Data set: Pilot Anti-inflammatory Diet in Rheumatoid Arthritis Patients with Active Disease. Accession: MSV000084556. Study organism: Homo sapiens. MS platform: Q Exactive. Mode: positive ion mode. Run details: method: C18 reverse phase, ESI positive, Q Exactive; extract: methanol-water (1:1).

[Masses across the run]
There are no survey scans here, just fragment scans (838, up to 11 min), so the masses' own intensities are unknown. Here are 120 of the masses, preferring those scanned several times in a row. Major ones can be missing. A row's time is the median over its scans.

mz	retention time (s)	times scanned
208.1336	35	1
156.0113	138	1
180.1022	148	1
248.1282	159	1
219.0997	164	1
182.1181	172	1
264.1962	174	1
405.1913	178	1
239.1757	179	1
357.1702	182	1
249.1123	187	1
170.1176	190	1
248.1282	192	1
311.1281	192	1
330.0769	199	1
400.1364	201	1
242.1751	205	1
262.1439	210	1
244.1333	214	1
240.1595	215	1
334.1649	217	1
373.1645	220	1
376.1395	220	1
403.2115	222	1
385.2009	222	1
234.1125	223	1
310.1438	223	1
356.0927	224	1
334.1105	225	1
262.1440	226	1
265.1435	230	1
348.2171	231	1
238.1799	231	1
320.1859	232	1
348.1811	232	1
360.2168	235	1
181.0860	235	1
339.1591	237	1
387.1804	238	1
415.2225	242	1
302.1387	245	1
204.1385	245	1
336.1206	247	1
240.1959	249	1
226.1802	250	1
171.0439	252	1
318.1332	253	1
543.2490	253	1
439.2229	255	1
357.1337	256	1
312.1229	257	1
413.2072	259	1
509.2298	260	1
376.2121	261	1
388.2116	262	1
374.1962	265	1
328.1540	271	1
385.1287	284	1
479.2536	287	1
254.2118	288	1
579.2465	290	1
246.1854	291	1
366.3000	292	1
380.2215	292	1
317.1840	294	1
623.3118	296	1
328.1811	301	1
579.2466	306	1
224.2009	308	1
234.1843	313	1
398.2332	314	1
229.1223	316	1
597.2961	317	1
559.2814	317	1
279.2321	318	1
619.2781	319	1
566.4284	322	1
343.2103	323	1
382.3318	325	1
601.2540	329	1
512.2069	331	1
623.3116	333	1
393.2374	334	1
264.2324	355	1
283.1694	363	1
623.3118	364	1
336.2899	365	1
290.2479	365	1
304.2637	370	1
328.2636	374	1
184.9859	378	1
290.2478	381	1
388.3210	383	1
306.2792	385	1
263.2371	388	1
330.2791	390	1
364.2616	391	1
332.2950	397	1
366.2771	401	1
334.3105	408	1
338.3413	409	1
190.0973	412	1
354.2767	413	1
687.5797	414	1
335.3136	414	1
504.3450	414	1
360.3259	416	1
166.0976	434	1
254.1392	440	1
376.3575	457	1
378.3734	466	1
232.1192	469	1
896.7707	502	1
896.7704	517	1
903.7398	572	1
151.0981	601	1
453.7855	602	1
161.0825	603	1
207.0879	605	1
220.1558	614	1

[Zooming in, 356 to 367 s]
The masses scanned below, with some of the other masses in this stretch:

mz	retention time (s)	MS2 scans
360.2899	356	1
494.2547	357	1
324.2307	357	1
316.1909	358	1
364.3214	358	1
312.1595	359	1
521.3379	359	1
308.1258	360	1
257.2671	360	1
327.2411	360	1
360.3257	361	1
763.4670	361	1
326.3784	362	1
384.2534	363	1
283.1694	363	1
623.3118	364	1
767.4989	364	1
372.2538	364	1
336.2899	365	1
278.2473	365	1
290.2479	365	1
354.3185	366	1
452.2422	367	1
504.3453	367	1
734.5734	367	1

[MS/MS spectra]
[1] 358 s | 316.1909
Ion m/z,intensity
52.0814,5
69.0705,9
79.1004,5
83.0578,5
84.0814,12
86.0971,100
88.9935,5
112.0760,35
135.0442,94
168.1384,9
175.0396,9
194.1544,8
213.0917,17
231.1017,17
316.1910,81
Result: Formula C19H25NO3, ion [M+H]+. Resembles piperettine (O=C(CCCCC=Cc1ccc2c(c1)OCO2)N1CCCCC1) but not peak for peak; possibly an isomer.

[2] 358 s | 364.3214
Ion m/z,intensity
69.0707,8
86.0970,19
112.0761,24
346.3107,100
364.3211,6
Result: Neutral losses: H2O to 346.3107. Tentatively the lipid FA 18:2;O amide of piperidine (C23H41NO2, [M+H]+).

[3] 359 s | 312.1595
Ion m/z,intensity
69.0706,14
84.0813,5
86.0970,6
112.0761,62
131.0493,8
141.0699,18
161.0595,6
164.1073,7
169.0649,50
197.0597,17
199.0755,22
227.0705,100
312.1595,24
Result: [M+H]+ of C19H21NO3, probably Piperettine, O=C(C=CC=CC=Cc1ccc2c(c1)OCO2)N1CCCCC1. Class: Benzodioxoles.
Structure candidates for C19H21NO3 [M+H]+, most likely first: Piperettine, O=C(C=CC=CC=Cc1ccc2c(c1)OCO2)N1CCCCC1 (0.72); something else (0.28)

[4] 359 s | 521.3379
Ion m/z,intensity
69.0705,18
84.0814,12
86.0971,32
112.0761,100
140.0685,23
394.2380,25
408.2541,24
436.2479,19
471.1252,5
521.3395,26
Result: Fragment formulas: 112.0761 C6H10NO+, 86.0971 C5H12N+. C32H45N2O4+; most likely C32H44N2O4 as [M+H]+. No structure assigned.
Structure candidates for C32H44N2O4 [M+H]+, most likely first: CCCCCC1C=CC(C(=O)N2CCCCC2)C(C=Cc2ccc3c(c2)OCO3)C1C(=O)N1CCCCC1 (0.28); CCCCCC1C(C(=O)N2CCCCC2)C=CC(c2ccc3c(c2)OCO3)C1C=CC(=O)N1CCCCC1 (0.08); CCCCCC1C=CC(C(=O)N2CCCCC2)C(C(=O)N2CCCCC2)C1C=Cc1ccc2c(c1)OCO2 (in silico) (0.03); something else (0.61)

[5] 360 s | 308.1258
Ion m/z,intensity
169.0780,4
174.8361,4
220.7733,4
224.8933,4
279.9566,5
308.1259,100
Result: Ion formula C17H19NNaO3+; adduct and structure open. This ion alone may not settle the call.

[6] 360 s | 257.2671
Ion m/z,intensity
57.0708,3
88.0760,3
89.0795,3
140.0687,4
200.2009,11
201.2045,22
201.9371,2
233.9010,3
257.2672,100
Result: Neutral losses: C4H8 to 201.2045. No formula scored well. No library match.

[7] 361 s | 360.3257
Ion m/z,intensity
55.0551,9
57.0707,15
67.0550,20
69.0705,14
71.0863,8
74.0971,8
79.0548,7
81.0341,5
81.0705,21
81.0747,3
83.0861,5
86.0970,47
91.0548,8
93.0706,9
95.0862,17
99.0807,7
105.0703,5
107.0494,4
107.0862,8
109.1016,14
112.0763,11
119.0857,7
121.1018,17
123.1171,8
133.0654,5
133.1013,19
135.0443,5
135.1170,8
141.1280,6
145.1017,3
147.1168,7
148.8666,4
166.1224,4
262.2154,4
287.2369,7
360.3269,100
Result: C24H42NO+; most likely C24H41NO as [M+H]+. No structure assigned.

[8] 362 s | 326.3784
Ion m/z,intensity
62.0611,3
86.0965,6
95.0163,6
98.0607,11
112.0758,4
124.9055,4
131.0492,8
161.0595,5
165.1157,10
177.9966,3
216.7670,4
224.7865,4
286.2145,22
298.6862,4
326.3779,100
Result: Best ion formula, uncertain: C22H48N+. This scan alone may not settle the call.

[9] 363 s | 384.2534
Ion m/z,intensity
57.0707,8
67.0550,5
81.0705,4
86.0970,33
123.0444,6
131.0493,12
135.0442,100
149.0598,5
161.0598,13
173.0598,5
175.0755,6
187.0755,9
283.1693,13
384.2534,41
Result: Level 2: guineensine | C24H33NO3 | [M+H]+ | CC(C)CNC(=O)C=CC=CCCCCCCC=Cc1ccc2c(c1)OCO2 Chain, branch and double-bond positions are not determined. Belongs to Benzodioxoles.

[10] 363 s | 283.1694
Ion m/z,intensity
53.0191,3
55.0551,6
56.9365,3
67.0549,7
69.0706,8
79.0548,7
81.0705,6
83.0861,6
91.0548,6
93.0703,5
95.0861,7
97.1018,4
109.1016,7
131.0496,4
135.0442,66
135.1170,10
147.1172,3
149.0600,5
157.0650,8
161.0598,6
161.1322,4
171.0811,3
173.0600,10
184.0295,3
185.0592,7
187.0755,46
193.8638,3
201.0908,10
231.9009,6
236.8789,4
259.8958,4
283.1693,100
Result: Ion formula C19H23O2+; adduct and structure open.

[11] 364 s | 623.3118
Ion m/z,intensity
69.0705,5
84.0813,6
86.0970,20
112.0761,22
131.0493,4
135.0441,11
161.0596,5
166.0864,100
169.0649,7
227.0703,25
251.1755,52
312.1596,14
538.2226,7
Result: [M+H]+ of C38H42N2O6, probably O=C(C1C(C=CC=Cc2ccc3c(c2)OCO3)C(C=CC=Cc2ccc3c(c2)OCO3)C1C(=O)N1CCCCC1)N1CCCCC1. Class: Benzodioxoles.
Structure candidates for C38H42N2O6 [M+H]+, most likely first: O=C(C1C(C=CC=Cc2ccc3c(c2)OCO3)C(C=CC=Cc2ccc3c(c2)OCO3)C1C(=O)N1CCCCC1)N1CCCCC1 (0.74); something else (0.26)

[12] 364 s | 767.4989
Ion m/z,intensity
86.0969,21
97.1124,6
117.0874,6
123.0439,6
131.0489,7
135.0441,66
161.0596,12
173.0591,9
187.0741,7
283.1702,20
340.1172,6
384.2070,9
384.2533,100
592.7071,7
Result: Elutes with scan 9, and the two masses fit one molecule, C24H33NO3, as [M+H]+ there and [2M+H]+ here. So this ion is probably C48H67N2O6+.

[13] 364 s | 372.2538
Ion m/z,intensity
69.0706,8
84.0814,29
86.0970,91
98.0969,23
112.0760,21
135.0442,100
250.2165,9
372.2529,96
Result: Fragments: 135.0442 C8H7O2+, 98.0969 C6H12N+, 86.0970 C5H12N+, 84.0814 C5H10N+. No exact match. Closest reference: Piperolein B, O=C(CCCCCCC=Cc1ccc2c(c1)OCO2)N1CCCCC1 ([M+H]+ 344.2220), shifted by +28.0313 (+C2H4). So [M+H]+ of C23H33NO3. The scaffold is a hypothesis.

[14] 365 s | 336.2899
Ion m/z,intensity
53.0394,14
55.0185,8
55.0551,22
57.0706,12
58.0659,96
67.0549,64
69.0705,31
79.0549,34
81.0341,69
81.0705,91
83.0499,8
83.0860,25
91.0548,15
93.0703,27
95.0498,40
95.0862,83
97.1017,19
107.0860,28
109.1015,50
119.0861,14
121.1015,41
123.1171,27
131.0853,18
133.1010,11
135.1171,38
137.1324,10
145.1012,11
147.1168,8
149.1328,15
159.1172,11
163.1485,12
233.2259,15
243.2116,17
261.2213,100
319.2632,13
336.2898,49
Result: Neutral losses: NH3 to 319.2632. C21H38NO2+; most likely C21H37NO2 as [M+H]+. No structure assigned.

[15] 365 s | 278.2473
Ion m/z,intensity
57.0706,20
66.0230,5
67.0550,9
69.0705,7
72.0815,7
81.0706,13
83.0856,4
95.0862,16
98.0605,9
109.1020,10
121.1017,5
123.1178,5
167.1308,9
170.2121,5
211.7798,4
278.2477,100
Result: Low-mass fragments fit 121.1017 C9H13+, 98.0605 C5H8NO+, 95.0862 C7H11+, 83.0856 C6H11+, 69.0705 C5H9+. No formula scored well. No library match.

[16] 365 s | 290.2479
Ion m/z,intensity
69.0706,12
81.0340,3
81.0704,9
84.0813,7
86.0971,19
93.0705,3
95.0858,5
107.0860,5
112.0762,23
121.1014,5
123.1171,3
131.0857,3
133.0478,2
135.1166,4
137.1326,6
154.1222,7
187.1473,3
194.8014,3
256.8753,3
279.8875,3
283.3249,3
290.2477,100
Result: Tentatively the lipid FA 14:3 amide of piperidine (C19H31NO, [M+H]+).

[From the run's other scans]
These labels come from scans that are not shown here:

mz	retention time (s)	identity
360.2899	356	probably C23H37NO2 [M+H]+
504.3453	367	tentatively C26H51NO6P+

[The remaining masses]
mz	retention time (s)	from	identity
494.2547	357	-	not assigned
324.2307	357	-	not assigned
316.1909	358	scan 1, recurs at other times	tentatively piperettine or an isomer, C19H25NO3 [M+H]+ (perhaps background, or a peak's tail)
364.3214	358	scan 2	tentatively FA 18:2;O amide of piperidine, C23H41NO2 [M+H]+
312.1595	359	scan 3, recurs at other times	likely Piperettine, C19H21NO3 [M+H]+ (perhaps background, or a peak's tail)
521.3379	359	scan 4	probably C32H44N2O4 [M+H]+
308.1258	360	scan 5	probably C17H19NNaO3+
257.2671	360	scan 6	not assigned
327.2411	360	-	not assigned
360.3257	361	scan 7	probably C24H41NO [M+H]+
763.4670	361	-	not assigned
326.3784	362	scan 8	tentatively C22H48N+
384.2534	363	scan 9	putatively guineensine or an isomer, C24H33NO3 [M+H]+
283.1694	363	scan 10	C19H23O2+
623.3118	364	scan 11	likely O=C(C1C(C=CC=Cc2ccc3c(c2)OCO3)C(C=CC=Cc2ccc3c(c2)OCO3)C1C(=O)N1CCCCC1)N1CCCCC1, C38H42N2O6 [M+H]+
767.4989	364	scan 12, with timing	probably [2M+H]+ of the molecule that gives 384.2534 (putatively guineensine or an isomer)
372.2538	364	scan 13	probably C23H33NO3 [M+H]+
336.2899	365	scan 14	probably C21H37NO2 [M+H]+
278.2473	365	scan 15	not assigned
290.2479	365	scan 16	tentatively FA 14:3 amide of piperidine, C19H31NO [M+H]+
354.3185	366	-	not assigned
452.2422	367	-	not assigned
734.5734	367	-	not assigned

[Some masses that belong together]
- At 363 s, 2 masses probably come from one molecule, putatively guineensine or an isomer (C24H33NO3): 384.2534 [M+H]+ and 767.4989 [2M+H]+.